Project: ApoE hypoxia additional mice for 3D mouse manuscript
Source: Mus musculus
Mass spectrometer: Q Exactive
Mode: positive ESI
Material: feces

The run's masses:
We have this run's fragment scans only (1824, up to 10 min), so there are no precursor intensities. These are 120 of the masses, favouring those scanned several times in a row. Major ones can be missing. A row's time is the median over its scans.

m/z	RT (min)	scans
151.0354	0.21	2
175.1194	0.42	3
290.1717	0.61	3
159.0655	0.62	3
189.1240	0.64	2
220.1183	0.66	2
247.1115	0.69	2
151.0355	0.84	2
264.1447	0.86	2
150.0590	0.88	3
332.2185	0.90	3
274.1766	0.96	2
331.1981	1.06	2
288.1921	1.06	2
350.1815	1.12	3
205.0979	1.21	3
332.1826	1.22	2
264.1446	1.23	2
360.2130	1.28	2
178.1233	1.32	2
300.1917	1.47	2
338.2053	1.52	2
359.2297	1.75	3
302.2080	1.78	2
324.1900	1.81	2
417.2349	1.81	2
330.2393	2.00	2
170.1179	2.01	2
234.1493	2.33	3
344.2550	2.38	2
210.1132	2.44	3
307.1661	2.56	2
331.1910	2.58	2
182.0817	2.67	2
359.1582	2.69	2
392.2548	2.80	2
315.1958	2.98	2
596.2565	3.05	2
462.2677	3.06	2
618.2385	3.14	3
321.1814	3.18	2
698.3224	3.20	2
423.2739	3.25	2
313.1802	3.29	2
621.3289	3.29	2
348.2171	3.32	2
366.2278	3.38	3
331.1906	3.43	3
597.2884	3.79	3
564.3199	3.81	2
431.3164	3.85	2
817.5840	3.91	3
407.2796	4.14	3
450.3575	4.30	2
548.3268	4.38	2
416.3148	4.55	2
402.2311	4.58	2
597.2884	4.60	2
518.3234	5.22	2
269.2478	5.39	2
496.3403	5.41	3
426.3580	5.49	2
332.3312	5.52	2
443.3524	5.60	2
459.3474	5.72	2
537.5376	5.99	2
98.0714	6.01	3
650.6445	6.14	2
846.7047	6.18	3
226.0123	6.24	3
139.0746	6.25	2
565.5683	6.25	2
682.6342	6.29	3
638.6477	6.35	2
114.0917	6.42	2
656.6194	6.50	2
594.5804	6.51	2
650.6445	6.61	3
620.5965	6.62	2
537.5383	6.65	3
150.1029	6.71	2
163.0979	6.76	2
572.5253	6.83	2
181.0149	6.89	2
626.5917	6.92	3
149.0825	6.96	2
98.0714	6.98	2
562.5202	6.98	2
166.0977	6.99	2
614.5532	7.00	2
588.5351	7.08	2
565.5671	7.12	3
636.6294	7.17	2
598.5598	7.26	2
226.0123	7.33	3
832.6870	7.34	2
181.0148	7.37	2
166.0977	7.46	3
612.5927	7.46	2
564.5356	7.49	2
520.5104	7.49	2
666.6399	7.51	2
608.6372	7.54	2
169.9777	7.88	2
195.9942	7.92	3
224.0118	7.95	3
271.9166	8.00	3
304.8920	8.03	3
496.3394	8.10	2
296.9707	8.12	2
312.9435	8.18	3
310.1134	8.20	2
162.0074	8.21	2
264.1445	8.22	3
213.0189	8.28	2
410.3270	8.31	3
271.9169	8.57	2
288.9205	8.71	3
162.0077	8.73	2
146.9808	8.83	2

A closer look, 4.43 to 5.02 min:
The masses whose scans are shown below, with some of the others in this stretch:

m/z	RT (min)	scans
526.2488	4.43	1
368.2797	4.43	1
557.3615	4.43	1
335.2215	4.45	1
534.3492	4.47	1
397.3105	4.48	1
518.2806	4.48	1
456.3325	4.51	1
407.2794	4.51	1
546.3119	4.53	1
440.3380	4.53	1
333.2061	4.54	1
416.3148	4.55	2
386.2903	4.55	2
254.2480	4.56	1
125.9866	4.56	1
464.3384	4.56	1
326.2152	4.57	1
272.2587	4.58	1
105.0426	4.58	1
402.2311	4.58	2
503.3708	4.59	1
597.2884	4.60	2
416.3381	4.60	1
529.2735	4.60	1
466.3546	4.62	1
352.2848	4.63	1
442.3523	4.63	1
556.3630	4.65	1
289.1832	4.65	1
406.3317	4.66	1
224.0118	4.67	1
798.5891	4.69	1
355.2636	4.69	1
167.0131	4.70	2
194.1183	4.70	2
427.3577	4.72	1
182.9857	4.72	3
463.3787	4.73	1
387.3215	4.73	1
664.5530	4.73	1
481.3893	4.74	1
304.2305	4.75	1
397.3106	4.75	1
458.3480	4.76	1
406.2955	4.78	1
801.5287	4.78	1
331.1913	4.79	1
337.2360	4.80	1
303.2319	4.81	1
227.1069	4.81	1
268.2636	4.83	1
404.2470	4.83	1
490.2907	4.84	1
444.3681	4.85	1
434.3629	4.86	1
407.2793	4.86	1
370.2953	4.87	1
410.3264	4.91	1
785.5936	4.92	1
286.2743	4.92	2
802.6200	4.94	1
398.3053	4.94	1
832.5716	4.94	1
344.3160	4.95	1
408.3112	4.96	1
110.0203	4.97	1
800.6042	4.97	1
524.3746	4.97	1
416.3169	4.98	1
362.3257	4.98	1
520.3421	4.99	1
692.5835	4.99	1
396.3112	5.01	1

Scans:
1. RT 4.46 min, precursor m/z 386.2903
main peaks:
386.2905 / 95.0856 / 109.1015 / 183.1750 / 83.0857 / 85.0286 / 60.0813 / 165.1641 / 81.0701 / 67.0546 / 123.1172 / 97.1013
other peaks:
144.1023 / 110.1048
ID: Ion C21H40NO5+, likely [M+H]+ of C21H39NO5; structure open. Estimated probability 0.84.
Assigned peaks: 386.2905 precursor | 183.1750 C12H23O+ | 165.1641 C12H21+ | 144.1023 C7H14NO2+ | 123.1172 C9H15+ | 109.1015 C8H13+ | 97.1013 C7H13+ | 95.0856 C7H11+ | 85.0286 C4H5O2+ | 83.0857 C6H11+ | 81.0701 C6H9+ | 67.0546 C5H7+ | 60.0813 C3H10N+

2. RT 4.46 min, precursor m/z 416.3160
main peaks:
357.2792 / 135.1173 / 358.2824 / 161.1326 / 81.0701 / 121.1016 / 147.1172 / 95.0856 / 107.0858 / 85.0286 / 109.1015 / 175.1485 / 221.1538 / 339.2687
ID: Ion formula C26H42NO3+; adduct and structure open. Estimated probability 0.96. Likely class: Steroids and steroid derivatives.
Assigned peaks: 357.2792 C24H37O2+ (C2H5NO lost) | 339.2687 C24H35O+ (C2H7NO2 lost) | 221.1538 C14H21O2+ | 175.1485 C13H19+ | 161.1326 C12H17+ | 147.1172 C11H15+ | 135.1173 C10H15+ | 121.1016 C9H13+ | 109.1015 C8H13+ | 107.0858 C8H11+ | 95.0856 C7H11+ | 85.0286 C4H5O2+ | 81.0701 C6H9+

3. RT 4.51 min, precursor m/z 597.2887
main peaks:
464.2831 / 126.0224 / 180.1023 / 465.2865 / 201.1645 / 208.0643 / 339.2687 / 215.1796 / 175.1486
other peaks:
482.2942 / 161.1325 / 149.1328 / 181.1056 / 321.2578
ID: Likely Taurochenodeoxycholic acid 3-sulfate, CC(CCC(=O)NCCS(=O)(=O)O)C1CCC2C3C(O)CC4CC(OS(=O)(=O)O)CCC4(C)C3CCC12C or a close isomer (C26H45NO9S2, [M+NH4]+). Estimated probability 0.90. Likely class: Steroids and steroid derivatives.
Possible structures for C26H45NO9S2 [M+NH4]+ (probability): Taurochenodeoxycholic acid 3-sulfate, CC(CCC(=O)NCCS(=O)(=O)O)C1CCC2C3C(O)CC4CC(OS(=O)(=O)O)CCC4(C)C3CCC12C (0.38) | Taurochenodeoxycholic acid 7-sulfate, CC(CCC(=O)NCCS(=O)(=O)O)C1CCC2C3C(OS(=O)(=O)O)CC4CC(O)CCC4(C)C3CCC12C (0.12) | taurodeoxycholic acid 3-sulfate, CC(CCC(=O)NCCS(=O)(=O)O)C1CCC2C3CCC4CC(OS(=O)(=O)O)CCC4(C)C3CC(O)C12C (0.09) | something else (0.41)
Assigned peaks: 339.2687 C24H35O+ | 215.1796 C16H23+ | 208.0643 C7H14NO4S+ | 201.1645 C15H21+ | 180.1023 C10H14NO2+ | 175.1486 C13H19+ | 161.1325 C12H17+ | 149.1328 C11H17+ | 126.0224 C2H8NO3S+

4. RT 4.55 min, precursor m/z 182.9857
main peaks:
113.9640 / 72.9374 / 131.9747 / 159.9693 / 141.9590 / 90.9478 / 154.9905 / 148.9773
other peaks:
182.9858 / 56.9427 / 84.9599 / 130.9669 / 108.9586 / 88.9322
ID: Reads as inorganic or metal-containing ion. Estimated probability 0.80.

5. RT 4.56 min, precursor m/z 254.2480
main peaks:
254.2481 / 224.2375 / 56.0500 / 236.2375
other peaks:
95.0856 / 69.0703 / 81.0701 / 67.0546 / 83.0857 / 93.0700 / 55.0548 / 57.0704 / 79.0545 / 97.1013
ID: Ion formula C16H32NO+; adduct and structure open. Estimated probability 1.00.
Assigned peaks: 254.2481 precursor | 236.2375 C16H30N+ (H2O lost) | 224.2375 C15H30N+ (CH2O lost) | 97.1013 C7H13+ | 95.0856 C7H11+ | 93.0700 C7H9+ | 83.0857 C6H11+ | 81.0701 C6H9+ | 79.0545 C6H7+ | 69.0703 C5H9+ | 67.0546 C5H7+ | 57.0704 C4H9+ | 56.0500 C3H6N+ | 55.0548 C4H7+

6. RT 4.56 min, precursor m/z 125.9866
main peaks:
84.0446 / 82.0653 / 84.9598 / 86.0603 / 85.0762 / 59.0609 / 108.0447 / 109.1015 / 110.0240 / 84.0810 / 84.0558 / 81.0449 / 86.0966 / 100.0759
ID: Unknown.

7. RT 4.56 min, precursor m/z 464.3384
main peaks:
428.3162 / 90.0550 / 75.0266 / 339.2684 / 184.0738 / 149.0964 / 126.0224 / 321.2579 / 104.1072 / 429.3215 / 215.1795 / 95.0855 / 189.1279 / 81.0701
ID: C27H45NO5, seen as [M+H]+. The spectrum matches Alanine conjugated chenodeoxycholic acid, CC(NC(=O)CCC(C)C1CCC2C3C(O)CC4CC(O)CCC4(C)C3CCC12C)C(=O)O (MSI level 2).
Assigned peaks: 428.3162 C27H42NO3+ (2 H2O lost) | 339.2684 C24H35O+ | 321.2579 C24H33+ | 215.1795 C16H23+ | 189.1279 C13H17O+ | 149.0964 C10H13O+ | 104.1072 C5H14NO+ | 95.0855 C7H11+ | 90.0550 C3H8NO2+ | 81.0701 C6H9+

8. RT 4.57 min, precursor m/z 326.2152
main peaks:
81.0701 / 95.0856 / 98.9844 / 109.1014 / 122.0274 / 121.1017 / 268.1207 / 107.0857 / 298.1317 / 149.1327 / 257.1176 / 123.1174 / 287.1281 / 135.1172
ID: [M+H]+ of C18H31NO2S; best candidate, uncertain: S-farnesylcysteine, CC(C)=CCCC(C)=CCCC(C)=CCSCC(N)C(=O)O. Estimated probability 0.67. Likely class: Prenol lipids.
Possible structures for C18H31NO2S [M+H]+ (probability): S-farnesylcysteine, CC(C)=CCCC(C)=CCCC(C)=CCSCC(N)C(=O)O (0.67) | CC(C)=CCCC(C)=CCCC(C)=CCNC(CS)C(=O)O (0.08) | something else (0.25)
Assigned peaks: 149.1327 C11H17+ | 135.1172 C10H15+ | 123.1174 C9H15+ | 122.0274 C3H8NO2S+ | 121.1017 C9H13+ | 109.1014 C8H13+ | 107.0857 C8H11+ | 95.0856 C7H11+ | 81.0701 C6H9+

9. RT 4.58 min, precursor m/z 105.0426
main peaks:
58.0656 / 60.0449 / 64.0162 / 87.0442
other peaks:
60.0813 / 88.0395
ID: Ion formula C4H6N2Na+; adduct and structure open. This ion alone may not settle the call. Much of the strong signal is not assigned to this ion.

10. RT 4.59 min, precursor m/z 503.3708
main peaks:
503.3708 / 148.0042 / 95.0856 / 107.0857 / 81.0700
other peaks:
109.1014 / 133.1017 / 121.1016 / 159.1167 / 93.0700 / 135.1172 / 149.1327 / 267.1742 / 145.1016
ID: Low-mass fragments fit 159.1167 C12H15+, 149.1327 C11H17+, 145.1016 C11H13+, 135.1172 C10H15+, 133.1017 C10H13+, 121.1016 C9H13+, 109.1014 C8H13+, 107.0857 C8H11+, 95.0856 C7H11+, 93.0700 C7H9+, 81.0700 C6H9+.

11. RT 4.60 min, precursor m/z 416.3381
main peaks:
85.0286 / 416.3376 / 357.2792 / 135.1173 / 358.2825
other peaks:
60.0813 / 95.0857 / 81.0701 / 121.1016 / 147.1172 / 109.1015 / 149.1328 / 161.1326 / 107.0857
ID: Level 3: CAR 16:0;O | C23H45NO5 | [M+H]+.
Assigned peaks: 416.3376 precursor | 161.1326 C12H17+ | 149.1328 C11H17+ | 147.1172 C11H15+ | 135.1173 C10H15+ | 121.1016 C9H13+ | 109.1015 C8H13+ | 107.0857 C8H11+ | 95.0857 C7H11+ | 85.0286 C4H5O2+ | 81.0701 C6H9+ | 60.0813 C3H10N+

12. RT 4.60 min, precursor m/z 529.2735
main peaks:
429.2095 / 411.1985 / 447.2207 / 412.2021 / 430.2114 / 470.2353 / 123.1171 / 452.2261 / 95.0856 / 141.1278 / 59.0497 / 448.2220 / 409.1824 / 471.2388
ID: Low-mass fragments fit 141.1278 C9H17O+, 123.1171 C9H15+, 95.0856 C7H11+, 59.0497 C3H7O+.

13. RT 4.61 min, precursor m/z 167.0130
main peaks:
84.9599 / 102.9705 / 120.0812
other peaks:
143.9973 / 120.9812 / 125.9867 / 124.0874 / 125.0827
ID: Probably not a sample metabolite as such: calcium adduct ion, CaC5H7N2O2+. Estimated probability 0.86.

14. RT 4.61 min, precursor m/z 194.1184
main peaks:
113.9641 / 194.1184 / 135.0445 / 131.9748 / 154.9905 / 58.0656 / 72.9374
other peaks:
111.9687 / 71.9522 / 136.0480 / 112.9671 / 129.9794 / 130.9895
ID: Ion formula probably C11H16NO2+. This scan alone may not settle the call. Much of the strong signal is not assigned to this ion.

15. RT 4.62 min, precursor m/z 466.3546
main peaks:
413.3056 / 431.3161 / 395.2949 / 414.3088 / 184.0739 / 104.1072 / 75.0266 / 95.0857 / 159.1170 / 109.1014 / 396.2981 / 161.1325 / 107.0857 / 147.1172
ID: Candidate ion formulas, none certain: C27H48NO5+ 0.28. Low-mass fragments fit 161.1325 C12H17+, 159.1170 C12H15+, 147.1172 C11H15+, 109.1014 C8H13+, 107.0857 C8H11+, 104.1072 C5H14NO+, 95.0857 C7H11+. Commonly read as 104.1072 (choline), though other structures fit.

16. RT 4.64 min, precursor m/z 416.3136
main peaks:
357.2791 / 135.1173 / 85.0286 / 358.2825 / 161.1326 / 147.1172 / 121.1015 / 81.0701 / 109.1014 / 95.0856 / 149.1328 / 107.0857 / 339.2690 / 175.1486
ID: Ion formula C26H42NO3+; adduct and structure open. Estimated probability 0.96. Likely class: Steroids and steroid derivatives.
Assigned peaks: 357.2791 C24H37O2+ (C2H5NO lost) | 339.2690 C24H35O+ (C2H7NO2 lost) | 175.1486 C13H19+ | 161.1326 C12H17+ | 149.1328 C11H17+ | 147.1172 C11H15+ | 135.1173 C10H15+ | 121.1015 C9H13+ | 109.1014 C8H13+ | 107.0857 C8H11+ | 95.0856 C7H11+ | 85.0286 C4H5O2+ | 81.0701 C6H9+

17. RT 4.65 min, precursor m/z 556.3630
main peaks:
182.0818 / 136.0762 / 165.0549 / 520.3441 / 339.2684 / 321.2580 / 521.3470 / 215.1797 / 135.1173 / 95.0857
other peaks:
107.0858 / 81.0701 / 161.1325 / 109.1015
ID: Tyr-DCA, C33H49NO6, [M+H]+, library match (level 2). SMILES CC(CCC(=O)NC(Cc1ccc(O)cc1)C(=O)O)C1CCC2C3CCC4CC(O)CCC4(C)C3CC(O)C12C The isomer Tyr-CDCA (CC(CCC(=O)NC(Cc1ccc(O)cc1)C(=O)O)C1CCC2C3C(O)CC4CC(O)CCC4(C)C3CCC12C) fits about as well.
Assigned peaks: 520.3441 C33H46NO4+ (2 H2O lost) | 339.2684 C24H35O+ | 321.2580 C24H33+ | 215.1797 C16H23+ | 182.0818 C9H12NO3+ | 165.0549 C9H9O3+ | 161.1325 C12H17+ | 136.0762 C8H10NO+ | 135.1173 C10H15+ | 109.1015 C8H13+ | 107.0858 C8H11+ | 95.0857 C7H11+ | 81.0701 C6H9+

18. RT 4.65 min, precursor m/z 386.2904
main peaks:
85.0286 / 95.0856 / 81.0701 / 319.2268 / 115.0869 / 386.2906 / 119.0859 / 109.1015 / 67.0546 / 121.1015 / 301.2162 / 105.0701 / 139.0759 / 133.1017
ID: Level 3: CAR 14:1;O | C21H39NO5 | [M+H]+.
Assigned peaks: 386.2906 precursor | 319.2268 C20H31O3+ | 301.2162 C20H29O2+ | 139.0759 C8H11O2+ | 133.1017 C10H13+ | 121.1015 C9H13+ | 119.0859 C9H11+ | 109.1015 C8H13+ | 105.0701 C8H9+ | 95.0856 C7H11+ | 85.0286 C4H5O2+ | 81.0701 C6H9+ | 67.0546 C5H7+

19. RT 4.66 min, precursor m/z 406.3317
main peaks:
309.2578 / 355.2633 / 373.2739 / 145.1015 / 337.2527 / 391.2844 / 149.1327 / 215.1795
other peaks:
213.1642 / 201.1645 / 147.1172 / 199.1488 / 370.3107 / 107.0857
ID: Ion formula probably C25H44NO3+. Much of the strong signal is not assigned to this ion.

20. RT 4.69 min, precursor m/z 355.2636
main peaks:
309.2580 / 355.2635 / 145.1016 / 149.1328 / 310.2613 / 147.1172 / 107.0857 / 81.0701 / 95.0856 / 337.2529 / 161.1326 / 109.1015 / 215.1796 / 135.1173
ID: Ion formula C24H35O2+; adduct and structure open. Estimated probability 1.00. Likely class: Steroids and steroid derivatives. Possibly formed in the source.
Assigned peaks: 355.2635 precursor | 337.2529 C24H33O+ (H2O lost) | 309.2580 C23H33+ (CH2O2 lost) | 215.1796 C16H23+ | 161.1326 C12H17+ | 149.1328 C11H17+ | 147.1172 C11H15+ | 145.1016 C11H13+ | 135.1173 C10H15+ | 109.1015 C8H13+ | 107.0857 C8H11+ | 95.0856 C7H11+ | 81.0701 C6H9+

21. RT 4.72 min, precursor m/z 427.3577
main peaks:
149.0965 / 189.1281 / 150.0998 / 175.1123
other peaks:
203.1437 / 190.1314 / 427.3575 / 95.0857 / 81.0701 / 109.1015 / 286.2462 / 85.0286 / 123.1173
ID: Ion formula C29H47O2+; adduct and structure open. Estimated probability 1.00. Likely class: Prenol lipids.
Assigned peaks: 427.3575 precursor | 203.1437 C14H19O+ | 189.1281 C13H17O+ | 175.1123 C12H15O+ | 149.0965 C10H13O+ | 109.1015 C8H13+ | 95.0857 C7H11+ | 81.0701 C6H9+

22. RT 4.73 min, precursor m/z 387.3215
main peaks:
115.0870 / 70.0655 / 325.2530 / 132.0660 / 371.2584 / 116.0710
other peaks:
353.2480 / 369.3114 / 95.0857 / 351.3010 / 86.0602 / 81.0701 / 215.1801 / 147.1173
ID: Ion formula C21H43N2O4+; adduct and structure open. Estimated probability 0.97. Likely class: Carboxylic acids and derivatives.
Assigned peaks: 369.3114 C21H41N2O3+ (H2O lost) | 351.3010 C21H39N2O2+ (2 H2O lost) | 147.1173 C11H15+ | 132.0660 C5H10NO3+ | 116.0710 C5H10NO2+ | 115.0870 C5H11N2O+ | 95.0857 C7H11+ | 86.0602 C4H8NO+ | 81.0701 C6H9+ | 70.0655 C4H8N+

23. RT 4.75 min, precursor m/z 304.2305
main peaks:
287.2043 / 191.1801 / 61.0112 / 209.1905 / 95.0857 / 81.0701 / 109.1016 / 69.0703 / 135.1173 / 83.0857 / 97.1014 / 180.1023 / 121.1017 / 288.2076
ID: Ion formula C16H34NO2S+; adduct and structure open. Estimated probability 0.92.
Assigned peaks: 287.2043 C16H31O2S+ (NH3 lost) | 209.1905 C14H25O+ | 191.1801 C14H23+ | 135.1173 C10H15+ | 121.1017 C9H13+ | 109.1016 C8H13+ | 97.1014 C7H13+ | 95.0857 C7H11+ | 83.0857 C6H11+ | 81.0701 C6H9+ | 69.0703 C5H9+ | 61.0112 C2H5S+

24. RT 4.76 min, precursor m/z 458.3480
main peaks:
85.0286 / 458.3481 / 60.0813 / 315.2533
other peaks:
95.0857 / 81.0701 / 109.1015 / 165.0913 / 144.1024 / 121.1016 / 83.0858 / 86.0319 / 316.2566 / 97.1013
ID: CAR 18:1;O2, C25H47NO6, [M+H]+; acylcarnitine by its class-specific fragments.
Assigned peaks: 458.3481 precursor | 315.2533 C18H35O4+ | 165.0913 C10H13O2+ | 144.1024 C7H14NO2+ | 121.1016 C9H13+ | 109.1015 C8H13+ | 97.1013 C7H13+ | 95.0857 C7H11+ | 85.0286 C4H5O2+ | 83.0858 C6H11+ | 81.0701 C6H9+ | 60.0813 C3H10N+

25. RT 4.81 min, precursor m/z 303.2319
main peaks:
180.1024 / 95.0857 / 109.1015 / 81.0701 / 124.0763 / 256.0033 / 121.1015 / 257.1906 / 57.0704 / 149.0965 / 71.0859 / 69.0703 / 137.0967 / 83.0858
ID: Ion formula probably C20H31O2+. Estimated probability 0.79.
Assigned peaks: 257.1906 C18H25O+ (C2H6O lost) | 149.0965 C10H13O+ | 137.0967 C9H13O+ | 121.1015 C9H13+ | 109.1015 C8H13+ | 95.0857 C7H11+ | 83.0858 C6H11+ | 81.0701 C6H9+ | 71.0859 C5H11+ | 69.0703 C5H9+ | 57.0704 C4H9+

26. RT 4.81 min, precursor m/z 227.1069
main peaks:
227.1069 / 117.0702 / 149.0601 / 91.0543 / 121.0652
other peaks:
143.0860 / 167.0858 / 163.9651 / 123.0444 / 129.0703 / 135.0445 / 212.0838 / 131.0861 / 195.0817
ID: Ion formula C15H15O2+; adduct and structure open. Estimated probability 1.00.
Assigned peaks: 227.1069 precursor | 212.0838 C14H12O2+• | 195.0817 C14H11O+ (CH4O lost) | 167.0858 C13H11+ (C2H4O2 lost) | 149.0601 C9H9O2+ (C6H6 lost) | 143.0860 C11H11+ (C4H4O2 lost) | 135.0445 C8H7O2+ (C7H8 lost) | 131.0861 C10H11+ (C5H4O2 lost) | 129.0703 C10H9+ (C5H6O2 lost) | 123.0444 C7H7O2+ | 121.0652 C8H9O+ | 117.0702 C9H9+ | 91.0543 C7H7+

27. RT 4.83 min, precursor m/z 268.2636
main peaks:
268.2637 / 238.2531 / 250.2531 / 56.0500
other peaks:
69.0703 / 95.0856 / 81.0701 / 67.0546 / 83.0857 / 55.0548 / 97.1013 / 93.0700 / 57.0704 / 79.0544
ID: Ion formula C17H34NO+; adduct and structure open. Estimated probability 1.00.
Assigned peaks: 268.2637 precursor | 250.2531 C17H32N+ (H2O lost) | 238.2531 C16H32N+ (CH2O lost) | 97.1013 C7H13+ | 95.0856 C7H11+ | 93.0700 C7H9+ | 83.0857 C6H11+ | 81.0701 C6H9+ | 79.0544 C6H7+ | 69.0703 C5H9+ | 67.0546 C5H7+ | 57.0704 C4H9+ | 56.0500 C3H6N+ | 55.0548 C4H7+

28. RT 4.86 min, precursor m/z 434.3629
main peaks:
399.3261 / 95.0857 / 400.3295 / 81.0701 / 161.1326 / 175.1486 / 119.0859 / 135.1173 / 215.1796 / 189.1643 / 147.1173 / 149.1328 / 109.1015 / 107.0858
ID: Ion formula C27H48NO3+; adduct and structure open. Estimated probability 1.00. Likely class: Steroids and steroid derivatives.
Assigned peaks: 399.3261 C27H43O2+ (H2O + NH3 lost) | 215.1796 C16H23+ | 189.1643 C14H21+ | 175.1486 C13H19+ | 161.1326 C12H17+ | 149.1328 C11H17+ | 147.1173 C11H15+ | 135.1173 C10H15+ | 119.0859 C9H11+ | 109.1015 C8H13+ | 107.0858 C8H11+ | 95.0857 C7H11+ | 81.0701 C6H9+

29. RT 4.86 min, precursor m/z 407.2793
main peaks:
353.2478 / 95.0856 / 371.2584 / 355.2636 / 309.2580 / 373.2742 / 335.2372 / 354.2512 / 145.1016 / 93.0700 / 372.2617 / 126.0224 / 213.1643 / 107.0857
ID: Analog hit: 12-Ketolithocholic acid | CC(CCC(=O)O)C1CCC2C3CCC4CC(O)CCC4(C)C3CC(=O)C12C | [M+H]+ | delta +15.9949 | +O. Ion C24H39O5+, neutral C24H38O5. The link is tentative.
Assigned peaks: 371.2584 C24H35O3+ (2 H2O lost) | 353.2478 C24H33O2+ (3 H2O lost) | 335.2372 C24H31O+ | 309.2580 C23H33+ | 213.1643 C16H21+ | 145.1016 C11H13+ | 107.0857 C8H11+ | 95.0856 C7H11+ | 93.0700 C7H9+

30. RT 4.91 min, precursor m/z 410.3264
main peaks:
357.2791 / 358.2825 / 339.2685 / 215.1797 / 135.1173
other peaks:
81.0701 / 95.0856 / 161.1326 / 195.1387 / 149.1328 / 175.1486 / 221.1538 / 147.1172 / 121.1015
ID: C24H40O4, seen as [M+NH4]+. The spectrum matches Deoxycholic acid, C12CCC(C(C)CCC(=O)O)C1(C)C(O)CC1C2CCC2CC(O)CCC21C (MSI level 2). Could also be ChenoDeoxyCholic acid (CC(CCC(=O)O)C1CCC2C3C(O)CC4CC(O)CCC4(C)C3CCC12C). Compound class: Lipids and lipid-like molecules / Steroids and steroid derivatives.
Assigned peaks: 357.2791 C24H37O2+ (2 H2O + NH3 lost) | 339.2685 C24H35O+ | 221.1538 C14H21O2+ | 215.1797 C16H23+ | 195.1387 C12H19O2+ | 175.1486 C13H19+ | 161.1326 C12H17+ | 149.1328 C11H17+ | 147.1172 C11H15+ | 135.1173 C10H15+ | 121.1015 C9H13+ | 95.0856 C7H11+ | 81.0701 C6H9+

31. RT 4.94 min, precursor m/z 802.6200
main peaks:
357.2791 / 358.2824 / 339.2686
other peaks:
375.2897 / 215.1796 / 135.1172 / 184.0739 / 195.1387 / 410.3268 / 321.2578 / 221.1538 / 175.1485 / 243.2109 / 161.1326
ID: Comes out with scan 30, and the two masses fit one molecule, C24H40O4, as [M+NH4]+ there and [2M+NH4]+ here. That would make the ion C48H84NO8+.
Assigned peaks: 410.3268 C24H44NO4+ | 375.2897 C24H39O3+ | 357.2791 C24H37O2+ | 339.2686 C24H35O+ | 215.1796 C16H23+ | 195.1387 C12H19O2+ | 135.1172 C10H15+

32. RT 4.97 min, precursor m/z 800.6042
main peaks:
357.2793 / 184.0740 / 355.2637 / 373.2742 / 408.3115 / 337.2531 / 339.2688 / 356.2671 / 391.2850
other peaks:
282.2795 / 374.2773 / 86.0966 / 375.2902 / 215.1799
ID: Low-mass fragments fit 86.0966 C5H12N+.

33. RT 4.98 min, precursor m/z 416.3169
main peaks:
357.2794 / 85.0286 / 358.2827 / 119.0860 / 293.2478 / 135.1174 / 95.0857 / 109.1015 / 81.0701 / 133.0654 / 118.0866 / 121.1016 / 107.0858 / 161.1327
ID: Ion formula probably C26H42NO3+. Estimated probability 0.78.
Assigned peaks: 357.2794 C24H37O2+ (C2H5NO lost) | 293.2478 C19H33O2+ | 161.1327 C12H17+ | 135.1174 C10H15+ | 133.0654 C9H9O+ | 121.1016 C9H13+ | 119.0860 C9H11+ | 118.0866 C5H12NO2+ | 109.1015 C8H13+ | 107.0858 C8H11+ | 95.0857 C7H11+ | 85.0286 C4H5O2+ | 81.0701 C6H9+

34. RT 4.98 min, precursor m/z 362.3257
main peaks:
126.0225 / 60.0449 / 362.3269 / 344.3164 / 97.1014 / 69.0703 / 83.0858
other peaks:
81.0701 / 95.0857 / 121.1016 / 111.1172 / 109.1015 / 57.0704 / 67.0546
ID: Ion C20H44NO4+, likely [M+H]+ of C20H43NO4; structure open.

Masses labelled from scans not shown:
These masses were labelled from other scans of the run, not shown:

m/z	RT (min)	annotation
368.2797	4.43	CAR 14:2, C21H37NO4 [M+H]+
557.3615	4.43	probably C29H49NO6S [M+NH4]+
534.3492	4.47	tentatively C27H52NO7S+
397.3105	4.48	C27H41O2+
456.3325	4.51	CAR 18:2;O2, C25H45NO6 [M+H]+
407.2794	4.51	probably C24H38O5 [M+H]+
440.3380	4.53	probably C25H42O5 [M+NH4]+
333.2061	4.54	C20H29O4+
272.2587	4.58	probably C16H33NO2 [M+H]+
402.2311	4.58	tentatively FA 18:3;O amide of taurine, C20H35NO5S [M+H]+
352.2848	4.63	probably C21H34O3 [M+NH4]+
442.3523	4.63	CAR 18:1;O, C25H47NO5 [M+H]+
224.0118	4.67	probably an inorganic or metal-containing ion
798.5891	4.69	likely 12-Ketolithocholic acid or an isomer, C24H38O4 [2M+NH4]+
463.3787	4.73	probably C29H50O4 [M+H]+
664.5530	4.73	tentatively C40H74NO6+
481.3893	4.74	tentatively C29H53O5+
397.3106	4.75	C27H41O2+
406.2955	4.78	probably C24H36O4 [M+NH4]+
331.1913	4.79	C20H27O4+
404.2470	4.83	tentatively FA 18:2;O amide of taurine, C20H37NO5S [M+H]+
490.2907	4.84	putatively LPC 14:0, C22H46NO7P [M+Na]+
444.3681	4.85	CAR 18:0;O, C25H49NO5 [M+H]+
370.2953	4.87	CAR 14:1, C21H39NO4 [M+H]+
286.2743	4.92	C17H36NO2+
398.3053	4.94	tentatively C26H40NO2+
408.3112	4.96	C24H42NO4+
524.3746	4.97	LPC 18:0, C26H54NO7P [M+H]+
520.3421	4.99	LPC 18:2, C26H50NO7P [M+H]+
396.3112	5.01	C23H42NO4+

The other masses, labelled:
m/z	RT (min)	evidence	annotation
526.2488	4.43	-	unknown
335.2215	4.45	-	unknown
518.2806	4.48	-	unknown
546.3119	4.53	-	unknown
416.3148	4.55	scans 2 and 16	C26H42NO3+
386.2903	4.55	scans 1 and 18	CAR 14:1;O, C21H39NO5 [M+H]+
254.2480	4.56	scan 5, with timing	probably [M+H-H2O]+ of the molecule that gives 272.2587 (C16H33NO2)
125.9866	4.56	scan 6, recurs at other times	unknown (perhaps background, or a peak's tail)
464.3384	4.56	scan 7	putatively Alanine conjugated chenodeoxycholic acid, C27H45NO5 [M+H]+
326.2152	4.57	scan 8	tentatively S-farnesylcysteine, C18H31NO2S [M+H]+
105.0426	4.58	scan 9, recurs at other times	probably C4H6N2Na+ (the spectrum may be mixed) (perhaps background, or a peak's tail)
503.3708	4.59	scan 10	unknown
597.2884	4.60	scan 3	likely Taurochenodeoxycholic acid 3-sulfate or an isomer, C26H45NO9S2 [M+NH4]+
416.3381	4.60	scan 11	CAR 16:0;O, C23H45NO5 [M+H]+
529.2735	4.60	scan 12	unknown
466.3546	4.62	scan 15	unknown
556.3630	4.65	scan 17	putatively Tyr-DCA or an isomer, C33H49NO6 [M+H]+
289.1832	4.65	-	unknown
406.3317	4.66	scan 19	tentatively C25H44NO3+ (the spectrum may be mixed)
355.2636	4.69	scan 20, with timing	probably [M+H-2H2O]+ of the molecule that gives 798.5891 (likely 12-Ketolithocholic acid or an isomer)
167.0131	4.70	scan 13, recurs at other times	probably a calcium adduct ion (perhaps background, or a peak's tail)
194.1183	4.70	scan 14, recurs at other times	tentatively C11H16NO2+ (the spectrum may be mixed) (perhaps background, or a peak's tail)
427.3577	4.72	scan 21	C29H47O2+
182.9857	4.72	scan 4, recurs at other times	probably an inorganic or metal-containing ion (perhaps background, or a peak's tail)
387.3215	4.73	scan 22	C21H43N2O4+
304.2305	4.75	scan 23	C16H34NO2S+
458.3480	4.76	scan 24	CAR 18:1;O2, C25H47NO6 [M+H]+
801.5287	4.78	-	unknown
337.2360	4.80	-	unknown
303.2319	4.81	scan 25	tentatively C20H31O2+
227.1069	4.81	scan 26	C15H15O2+
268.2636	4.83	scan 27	C17H34NO+
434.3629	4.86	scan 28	C27H48NO3+
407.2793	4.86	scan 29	probably C24H38O5 [M+H]+
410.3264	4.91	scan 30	putatively Deoxycholic acid or an isomer, C24H40O4 [M+NH4]+
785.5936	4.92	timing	probably [2M+H]+ of the molecule that gives 410.3264 (putatively Deoxycholic acid or an isomer)
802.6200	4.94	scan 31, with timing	probably [2M+NH4]+ of the molecule that gives 410.3264 (putatively Deoxycholic acid or an isomer)
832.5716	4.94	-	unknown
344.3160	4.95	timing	probably [M+H-H2O]+ of the molecule that gives 362.3257 (C20H43NO4)
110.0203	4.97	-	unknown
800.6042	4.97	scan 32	unknown
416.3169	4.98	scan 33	tentatively C26H42NO3+
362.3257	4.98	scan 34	probably C20H43NO4 [M+H]+
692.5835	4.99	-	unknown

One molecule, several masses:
- At 4.58 min, 2 masses probably come from one molecule, C16H33NO2: 272.2587 [M+H]+ and 254.2480 [M+H-H2O]+.
- At 4.69 min, 2 masses probably come from one molecule, likely 12-Ketolithocholic acid or an isomer (C24H38O4): 798.5891 [2M+NH4]+ and 355.2636 [M+H-2H2O]+.
- At 4.91 min, 3 masses probably come from one molecule, putatively Deoxycholic acid or an isomer (C24H40O4): 410.3264 [M+NH4]+, 785.5936 [2M+H]+ and 802.6200 [2M+NH4]+.
- At 4.98 min, 2 masses probably come from one molecule, C20H43NO4: 362.3257 [M+H]+ and 344.3160 [M+H-H2O]+.